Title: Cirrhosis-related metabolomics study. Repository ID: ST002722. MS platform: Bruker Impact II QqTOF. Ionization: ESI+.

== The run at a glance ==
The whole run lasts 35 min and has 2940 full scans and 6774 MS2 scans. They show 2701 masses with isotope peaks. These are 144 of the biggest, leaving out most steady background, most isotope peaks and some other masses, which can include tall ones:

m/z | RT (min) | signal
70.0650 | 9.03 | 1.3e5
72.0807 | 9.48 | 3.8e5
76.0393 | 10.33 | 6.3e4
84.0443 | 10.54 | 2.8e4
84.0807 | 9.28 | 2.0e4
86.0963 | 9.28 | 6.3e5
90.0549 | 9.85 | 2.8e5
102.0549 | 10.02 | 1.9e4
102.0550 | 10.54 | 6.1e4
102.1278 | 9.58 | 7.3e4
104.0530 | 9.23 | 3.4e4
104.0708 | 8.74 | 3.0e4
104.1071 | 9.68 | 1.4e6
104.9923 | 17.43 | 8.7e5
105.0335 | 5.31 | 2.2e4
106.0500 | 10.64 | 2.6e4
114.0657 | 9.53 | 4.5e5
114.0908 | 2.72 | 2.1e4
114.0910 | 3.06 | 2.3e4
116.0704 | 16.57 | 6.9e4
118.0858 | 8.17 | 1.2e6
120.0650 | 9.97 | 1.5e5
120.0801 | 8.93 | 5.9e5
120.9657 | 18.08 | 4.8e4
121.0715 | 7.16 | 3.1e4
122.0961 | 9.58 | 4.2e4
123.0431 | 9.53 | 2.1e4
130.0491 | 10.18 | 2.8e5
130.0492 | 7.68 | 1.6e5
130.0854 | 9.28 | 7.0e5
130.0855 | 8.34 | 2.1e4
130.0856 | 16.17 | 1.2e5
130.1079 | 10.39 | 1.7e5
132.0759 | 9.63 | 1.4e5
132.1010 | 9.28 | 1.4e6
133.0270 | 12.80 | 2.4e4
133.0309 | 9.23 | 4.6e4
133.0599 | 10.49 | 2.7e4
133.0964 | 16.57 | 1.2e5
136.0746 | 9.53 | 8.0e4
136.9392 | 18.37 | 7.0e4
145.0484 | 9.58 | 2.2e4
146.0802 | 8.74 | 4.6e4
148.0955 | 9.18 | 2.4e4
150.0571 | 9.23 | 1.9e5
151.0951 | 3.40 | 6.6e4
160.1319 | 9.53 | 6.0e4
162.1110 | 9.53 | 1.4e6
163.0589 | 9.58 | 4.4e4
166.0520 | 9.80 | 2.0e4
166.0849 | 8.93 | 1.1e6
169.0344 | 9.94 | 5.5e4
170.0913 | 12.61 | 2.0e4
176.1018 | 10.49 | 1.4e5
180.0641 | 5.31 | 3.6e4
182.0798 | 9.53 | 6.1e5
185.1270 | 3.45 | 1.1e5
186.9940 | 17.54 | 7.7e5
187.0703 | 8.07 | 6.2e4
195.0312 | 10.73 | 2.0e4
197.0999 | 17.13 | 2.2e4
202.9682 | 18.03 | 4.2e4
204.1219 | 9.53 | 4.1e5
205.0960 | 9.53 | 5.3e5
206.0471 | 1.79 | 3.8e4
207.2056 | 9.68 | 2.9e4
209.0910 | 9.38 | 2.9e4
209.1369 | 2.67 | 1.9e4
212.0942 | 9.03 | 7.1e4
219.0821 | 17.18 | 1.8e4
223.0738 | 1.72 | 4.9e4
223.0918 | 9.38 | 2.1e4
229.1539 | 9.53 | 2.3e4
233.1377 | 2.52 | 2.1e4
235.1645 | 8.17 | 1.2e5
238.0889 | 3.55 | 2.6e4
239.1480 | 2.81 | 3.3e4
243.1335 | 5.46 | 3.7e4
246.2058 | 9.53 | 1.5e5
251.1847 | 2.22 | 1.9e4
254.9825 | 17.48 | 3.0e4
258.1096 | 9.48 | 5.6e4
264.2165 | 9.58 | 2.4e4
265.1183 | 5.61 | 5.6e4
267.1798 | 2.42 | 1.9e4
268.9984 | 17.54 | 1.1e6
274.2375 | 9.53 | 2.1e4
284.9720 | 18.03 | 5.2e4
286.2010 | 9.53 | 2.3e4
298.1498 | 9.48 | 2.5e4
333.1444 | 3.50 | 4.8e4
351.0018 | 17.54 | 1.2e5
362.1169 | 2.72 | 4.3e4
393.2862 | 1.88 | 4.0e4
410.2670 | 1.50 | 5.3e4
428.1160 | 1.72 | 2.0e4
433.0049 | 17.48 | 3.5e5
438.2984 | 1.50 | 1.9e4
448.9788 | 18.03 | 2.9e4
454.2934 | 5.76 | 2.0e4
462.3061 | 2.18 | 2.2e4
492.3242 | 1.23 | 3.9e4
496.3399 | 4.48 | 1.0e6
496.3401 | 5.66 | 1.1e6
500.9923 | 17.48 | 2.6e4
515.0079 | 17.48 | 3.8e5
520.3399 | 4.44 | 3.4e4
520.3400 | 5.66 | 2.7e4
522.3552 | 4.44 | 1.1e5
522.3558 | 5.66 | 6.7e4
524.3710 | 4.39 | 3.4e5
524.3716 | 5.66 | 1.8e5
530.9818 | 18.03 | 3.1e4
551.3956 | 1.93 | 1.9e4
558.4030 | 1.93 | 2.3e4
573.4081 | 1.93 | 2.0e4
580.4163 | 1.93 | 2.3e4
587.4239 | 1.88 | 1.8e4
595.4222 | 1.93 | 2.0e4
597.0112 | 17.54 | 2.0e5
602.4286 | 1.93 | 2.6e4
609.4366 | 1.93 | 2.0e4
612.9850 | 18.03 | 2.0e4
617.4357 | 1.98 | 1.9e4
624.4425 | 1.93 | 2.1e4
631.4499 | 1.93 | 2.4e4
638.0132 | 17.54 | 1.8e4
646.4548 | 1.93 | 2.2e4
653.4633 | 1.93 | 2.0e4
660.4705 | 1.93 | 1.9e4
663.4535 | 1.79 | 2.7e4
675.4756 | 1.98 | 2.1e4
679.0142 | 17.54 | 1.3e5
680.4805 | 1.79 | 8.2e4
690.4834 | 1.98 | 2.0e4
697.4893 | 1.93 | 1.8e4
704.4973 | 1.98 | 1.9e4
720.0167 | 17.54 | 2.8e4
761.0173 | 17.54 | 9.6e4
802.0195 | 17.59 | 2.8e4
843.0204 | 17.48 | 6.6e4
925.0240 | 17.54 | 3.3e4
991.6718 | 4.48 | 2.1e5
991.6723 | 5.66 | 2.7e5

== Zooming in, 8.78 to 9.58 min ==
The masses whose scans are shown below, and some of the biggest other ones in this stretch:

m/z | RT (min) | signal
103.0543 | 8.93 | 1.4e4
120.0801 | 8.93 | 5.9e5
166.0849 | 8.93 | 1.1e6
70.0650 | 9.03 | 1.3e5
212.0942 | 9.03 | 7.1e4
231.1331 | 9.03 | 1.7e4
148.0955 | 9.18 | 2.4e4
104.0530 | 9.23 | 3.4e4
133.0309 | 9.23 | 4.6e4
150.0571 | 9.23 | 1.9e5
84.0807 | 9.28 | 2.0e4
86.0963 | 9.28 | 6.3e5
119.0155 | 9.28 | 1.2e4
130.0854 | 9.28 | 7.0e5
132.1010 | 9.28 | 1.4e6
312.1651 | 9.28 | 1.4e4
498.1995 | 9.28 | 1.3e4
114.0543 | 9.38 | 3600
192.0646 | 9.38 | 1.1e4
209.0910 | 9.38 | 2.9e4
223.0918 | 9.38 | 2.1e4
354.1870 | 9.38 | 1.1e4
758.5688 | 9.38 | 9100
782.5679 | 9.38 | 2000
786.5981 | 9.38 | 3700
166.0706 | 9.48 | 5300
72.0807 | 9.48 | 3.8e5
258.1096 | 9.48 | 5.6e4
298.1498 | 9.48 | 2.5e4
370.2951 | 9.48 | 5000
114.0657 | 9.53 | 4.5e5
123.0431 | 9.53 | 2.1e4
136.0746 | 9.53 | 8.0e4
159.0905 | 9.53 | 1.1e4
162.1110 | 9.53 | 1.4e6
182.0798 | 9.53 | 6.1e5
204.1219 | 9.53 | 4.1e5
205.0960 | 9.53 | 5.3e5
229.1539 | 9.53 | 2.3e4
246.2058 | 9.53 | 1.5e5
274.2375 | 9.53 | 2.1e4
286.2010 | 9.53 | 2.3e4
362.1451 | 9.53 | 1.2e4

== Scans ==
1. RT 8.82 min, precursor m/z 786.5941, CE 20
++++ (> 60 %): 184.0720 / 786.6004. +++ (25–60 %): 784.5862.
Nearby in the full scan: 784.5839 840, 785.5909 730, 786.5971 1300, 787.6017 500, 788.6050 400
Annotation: Ion formula probably C44H85NO8P+. Estimated probability 0.81. Likely class: Glycerophospholipids. This scan alone may not settle the call.

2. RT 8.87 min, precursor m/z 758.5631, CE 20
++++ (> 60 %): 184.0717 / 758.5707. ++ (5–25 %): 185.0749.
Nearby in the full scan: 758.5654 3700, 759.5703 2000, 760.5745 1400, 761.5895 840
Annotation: Probably PC 34:2, C42H80NO8P, as [M+H]+. This scan alone may not settle the call. Estimated probability 0.87.

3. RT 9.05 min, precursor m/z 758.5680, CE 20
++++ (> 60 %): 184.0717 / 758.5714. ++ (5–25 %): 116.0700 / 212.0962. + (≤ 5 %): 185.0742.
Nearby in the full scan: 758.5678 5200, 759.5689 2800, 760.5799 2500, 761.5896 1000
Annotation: Ion formula probably C42H81NO8P+. Estimated probability 0.82.

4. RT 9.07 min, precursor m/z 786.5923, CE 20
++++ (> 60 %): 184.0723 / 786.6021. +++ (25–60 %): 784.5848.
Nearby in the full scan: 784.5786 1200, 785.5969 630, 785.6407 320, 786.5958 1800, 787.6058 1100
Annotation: Ion formula probably C44H85NO8P+. This scan alone may not settle the call. Estimated probability 0.79.

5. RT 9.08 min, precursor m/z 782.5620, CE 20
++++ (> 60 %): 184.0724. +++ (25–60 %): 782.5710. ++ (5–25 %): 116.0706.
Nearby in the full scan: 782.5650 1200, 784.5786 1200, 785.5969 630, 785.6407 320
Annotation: A weak lead: PC 36:4, C44H80NO8P, [M+H]+. Estimated probability 0.68.

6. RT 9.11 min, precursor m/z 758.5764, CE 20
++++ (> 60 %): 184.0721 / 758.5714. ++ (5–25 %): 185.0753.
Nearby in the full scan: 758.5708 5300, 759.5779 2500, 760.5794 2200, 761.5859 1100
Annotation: Likely formula C42H80NO8P ([M+H]+, ion C42H81NO8P+). Estimated probability 0.89. Likely class: Glycerophospholipids.

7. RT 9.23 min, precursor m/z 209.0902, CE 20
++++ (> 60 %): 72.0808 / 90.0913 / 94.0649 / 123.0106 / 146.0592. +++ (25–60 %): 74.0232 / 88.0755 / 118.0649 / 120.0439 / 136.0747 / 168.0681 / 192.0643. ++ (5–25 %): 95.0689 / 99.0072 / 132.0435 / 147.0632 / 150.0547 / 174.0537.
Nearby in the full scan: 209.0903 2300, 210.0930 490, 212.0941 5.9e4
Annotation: C10H12N2O3, seen as [M+H]+; assigned to Kynurenine, Nc1ccccc1C(=O)CC(N)C(=O)O. Estimated probability 1.00. Likely class: Organooxygen compounds.
Possible structures for C10H12N2O3 [M+H]+ (probability): Kynurenine, Nc1ccccc1C(=O)CC(N)C(=O)O, p=100% | other, p=0%

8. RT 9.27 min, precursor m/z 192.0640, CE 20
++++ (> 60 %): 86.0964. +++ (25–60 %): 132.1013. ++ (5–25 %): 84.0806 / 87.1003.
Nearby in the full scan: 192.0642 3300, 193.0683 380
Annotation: Elutes with scan 7, and the two masses fit one molecule, C10H12N2O3, as [M+H]+ there and [M+H-NH3]+ here. That would make the ion C10H10NO3+.

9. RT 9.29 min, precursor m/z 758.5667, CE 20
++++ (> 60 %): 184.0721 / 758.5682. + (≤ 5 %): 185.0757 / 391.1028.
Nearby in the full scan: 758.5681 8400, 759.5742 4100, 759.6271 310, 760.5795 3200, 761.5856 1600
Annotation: Likely formula C42H80NO8P ([M+H]+, ion C42H81NO8P+). Estimated probability 0.81.

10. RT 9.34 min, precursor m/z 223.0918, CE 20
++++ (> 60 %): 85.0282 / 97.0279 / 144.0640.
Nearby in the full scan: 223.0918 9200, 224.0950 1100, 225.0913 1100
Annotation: Ion formula probably C7H15N2O6+. Estimated probability 0.55. Likely class: Organooxygen compounds.
Possible structures for C7H14N2O6 [M+H]+ (probability): NC(=O)NC1OC(CO)C(O)C(O)C1O, p=33% | other, p=67%

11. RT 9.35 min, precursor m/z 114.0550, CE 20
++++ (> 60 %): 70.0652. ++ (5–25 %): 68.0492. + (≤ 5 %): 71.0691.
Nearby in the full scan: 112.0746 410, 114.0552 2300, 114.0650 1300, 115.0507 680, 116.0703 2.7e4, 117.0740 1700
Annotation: Precursor loses CO2 to 70.0652. Likely formula C5H7NO2 ([M+H]+, ion C5H8NO2+). Estimated probability 0.96.
Possible structures for C5H7NO2 [M+H]+ (probability): 3,4-Dihydro-2H-pyrrole-5-carboxylic acid, O=C(O)C1=NCCC1, p=24% | 6-oxa-1-azabicyclo[3.2.0]heptan-7-one, O=C1OC2CCCN12, p=5% | other, p=71%

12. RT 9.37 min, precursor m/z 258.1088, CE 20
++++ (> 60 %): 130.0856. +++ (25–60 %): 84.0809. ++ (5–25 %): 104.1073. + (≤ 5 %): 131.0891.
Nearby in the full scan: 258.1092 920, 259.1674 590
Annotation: Composition C8H21NO6P+; not identified further. This scan alone may not settle the call. Estimated probability 0.98.

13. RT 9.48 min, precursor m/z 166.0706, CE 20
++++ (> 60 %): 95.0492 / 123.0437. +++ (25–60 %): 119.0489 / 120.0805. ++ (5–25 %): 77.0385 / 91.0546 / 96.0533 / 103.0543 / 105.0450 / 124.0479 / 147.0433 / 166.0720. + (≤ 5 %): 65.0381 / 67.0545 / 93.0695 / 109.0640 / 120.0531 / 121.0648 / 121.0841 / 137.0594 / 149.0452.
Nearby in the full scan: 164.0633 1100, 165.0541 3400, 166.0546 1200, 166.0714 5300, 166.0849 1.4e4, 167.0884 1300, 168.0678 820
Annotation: Likely formula C6H7N5O ([M+H]+, ion C6H8N5O+). The spectrum may be mixed.

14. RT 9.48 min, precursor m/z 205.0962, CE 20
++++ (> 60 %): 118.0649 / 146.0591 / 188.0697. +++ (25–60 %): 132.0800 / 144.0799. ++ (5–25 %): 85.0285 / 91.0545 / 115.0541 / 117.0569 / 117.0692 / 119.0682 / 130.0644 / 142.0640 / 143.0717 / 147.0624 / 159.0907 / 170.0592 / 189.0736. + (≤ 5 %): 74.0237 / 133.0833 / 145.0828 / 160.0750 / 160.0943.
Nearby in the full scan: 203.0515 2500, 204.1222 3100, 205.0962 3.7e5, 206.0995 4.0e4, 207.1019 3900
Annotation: Precursor loses NH3 to 188.0697, H2O + NH3 to 170.0592, CH2O2 to 159.0907. [M+H]+ of C11H12N2O2, probably Tryptophan, NC(Cc1c[nH]c2ccccc12)C(=O)O. Estimated probability 0.82. Likely class: Indoles and derivatives.
Possible structures for C11H12N2O2 [M+H]+ (probability): Tryptophan, NC(Cc1c[nH]c2ccccc12)C(=O)O, p=82% | other, p=18%

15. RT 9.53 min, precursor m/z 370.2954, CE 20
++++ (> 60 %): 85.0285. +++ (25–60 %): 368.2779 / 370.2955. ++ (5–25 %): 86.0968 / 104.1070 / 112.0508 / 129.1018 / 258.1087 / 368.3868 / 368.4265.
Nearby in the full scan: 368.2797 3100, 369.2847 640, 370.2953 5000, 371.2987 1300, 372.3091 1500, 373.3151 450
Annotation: Likely formula C21H40NO4 ([M]+, ion C21H40NO4+). Estimated probability 0.83. Likely class: Fatty Acyls. This scan alone may not settle the call.

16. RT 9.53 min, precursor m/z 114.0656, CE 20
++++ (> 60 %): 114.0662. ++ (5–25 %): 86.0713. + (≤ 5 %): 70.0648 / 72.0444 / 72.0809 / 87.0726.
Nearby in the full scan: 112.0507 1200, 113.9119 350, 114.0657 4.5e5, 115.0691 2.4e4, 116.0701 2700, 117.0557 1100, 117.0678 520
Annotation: Precursor loses CO to 86.0713. Tentatively Creatinine, CN1CC(=O)NC1=N (C4H7N3O, [M+H]+). Estimated probability 0.58.
Possible structures for C4H7N3O [M+H]+ (probability): Creatinine, CN1CC(=O)NC1=N, p=58% | other, p=42%

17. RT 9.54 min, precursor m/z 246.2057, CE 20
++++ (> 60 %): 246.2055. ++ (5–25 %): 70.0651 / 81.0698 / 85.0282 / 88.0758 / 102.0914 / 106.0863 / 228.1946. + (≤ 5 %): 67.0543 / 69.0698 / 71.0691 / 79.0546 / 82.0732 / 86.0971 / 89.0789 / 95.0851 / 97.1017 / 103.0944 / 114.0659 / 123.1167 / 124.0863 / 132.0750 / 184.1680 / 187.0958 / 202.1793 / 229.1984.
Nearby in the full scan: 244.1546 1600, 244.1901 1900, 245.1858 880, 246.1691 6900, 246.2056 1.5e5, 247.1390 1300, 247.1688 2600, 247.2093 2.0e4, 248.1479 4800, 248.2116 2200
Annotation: Precursor loses H2O to 228.1946. Peaks explained: 228.1946 C13H26NO2+, 106.0863 C4H12NO2+, 88.0758 C4H10NO+, 70.0651 C4H8N+. Likely formula C13H27NO3 ([M+H]+, ion C13H28NO3+). Estimated probability 0.82.

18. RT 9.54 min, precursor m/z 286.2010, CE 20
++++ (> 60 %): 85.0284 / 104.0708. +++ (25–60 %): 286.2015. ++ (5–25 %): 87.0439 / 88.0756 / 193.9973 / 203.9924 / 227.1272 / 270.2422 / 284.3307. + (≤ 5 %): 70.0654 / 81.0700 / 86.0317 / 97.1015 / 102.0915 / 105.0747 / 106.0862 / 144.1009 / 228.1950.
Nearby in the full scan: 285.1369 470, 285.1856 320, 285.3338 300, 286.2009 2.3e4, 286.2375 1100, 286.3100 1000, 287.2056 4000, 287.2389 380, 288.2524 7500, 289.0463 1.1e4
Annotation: Ion formula probably C15H28NO4+. Estimated probability 0.67.

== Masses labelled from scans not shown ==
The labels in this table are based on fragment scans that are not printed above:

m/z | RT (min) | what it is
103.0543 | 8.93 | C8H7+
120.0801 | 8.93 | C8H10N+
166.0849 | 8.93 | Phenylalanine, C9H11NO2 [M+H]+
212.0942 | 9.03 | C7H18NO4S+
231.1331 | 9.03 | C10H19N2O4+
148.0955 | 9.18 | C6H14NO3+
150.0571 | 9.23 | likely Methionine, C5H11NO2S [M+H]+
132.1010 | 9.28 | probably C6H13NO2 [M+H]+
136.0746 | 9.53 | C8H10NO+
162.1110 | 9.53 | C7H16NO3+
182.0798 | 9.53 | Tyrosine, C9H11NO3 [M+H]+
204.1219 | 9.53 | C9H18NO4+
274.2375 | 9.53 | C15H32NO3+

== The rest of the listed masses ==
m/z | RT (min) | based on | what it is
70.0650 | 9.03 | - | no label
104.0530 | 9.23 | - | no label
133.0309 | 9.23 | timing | probably [M+H-NH3]+ of the molecule that gives 150.0571 (likely Methionine)
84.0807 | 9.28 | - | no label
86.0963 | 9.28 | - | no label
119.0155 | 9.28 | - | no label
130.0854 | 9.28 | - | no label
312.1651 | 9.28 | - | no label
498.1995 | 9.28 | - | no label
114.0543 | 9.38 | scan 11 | probably C5H7NO2 [M+H]+
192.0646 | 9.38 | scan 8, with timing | probably [M+H-NH3]+ of the molecule that gives 209.0910 (Kynurenine)
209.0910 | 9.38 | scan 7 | Kynurenine, C10H12N2O3 [M+H]+
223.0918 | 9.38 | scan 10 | tentatively C7H15N2O6+
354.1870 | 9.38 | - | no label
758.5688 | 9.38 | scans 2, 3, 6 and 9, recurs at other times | likely PC 34:2, C42H80NO8P [M+H]+ (perhaps background, or a peak's tail)
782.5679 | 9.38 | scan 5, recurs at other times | tentatively PC 36:4, C44H80NO8P [M+H]+ (perhaps background, or a peak's tail)
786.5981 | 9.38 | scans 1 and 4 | tentatively C44H85NO8P+
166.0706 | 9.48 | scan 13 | probably C6H7N5O [M+H]+ (the spectrum may be mixed)
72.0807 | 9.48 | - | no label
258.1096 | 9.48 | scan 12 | probably C8H21NO6P+
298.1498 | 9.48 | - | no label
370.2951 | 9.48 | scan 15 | probably C21H40NO4 [M]+
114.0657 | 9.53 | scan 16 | tentatively Creatinine, C4H7N3O [M+H]+
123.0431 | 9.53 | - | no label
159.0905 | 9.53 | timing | probably an in-source fragment of the molecule that gives 205.0960 (likely Tryptophan)
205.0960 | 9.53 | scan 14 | likely Tryptophan, C11H12N2O2 [M+H]+
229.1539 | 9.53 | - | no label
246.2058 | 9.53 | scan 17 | probably C13H27NO3 [M+H]+
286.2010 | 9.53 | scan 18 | tentatively C15H28NO4+
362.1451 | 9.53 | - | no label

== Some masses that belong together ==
- At 9.23 min, 2 masses probably come from one molecule, likely Methionine (C5H11NO2S): 150.0571 [M+H]+ and 133.0309 [M+H-NH3]+.
- At 9.38 min, 2 masses probably come from one molecule, Kynurenine (C10H12N2O3): 209.0910 [M+H]+ and 192.0646 [M+H-NH3]+.
- At 9.53 min, 2 masses probably come from one molecule, likely Tryptophan (C11H12N2O2): 205.0960 [M+H]+ and 159.0905 fragment.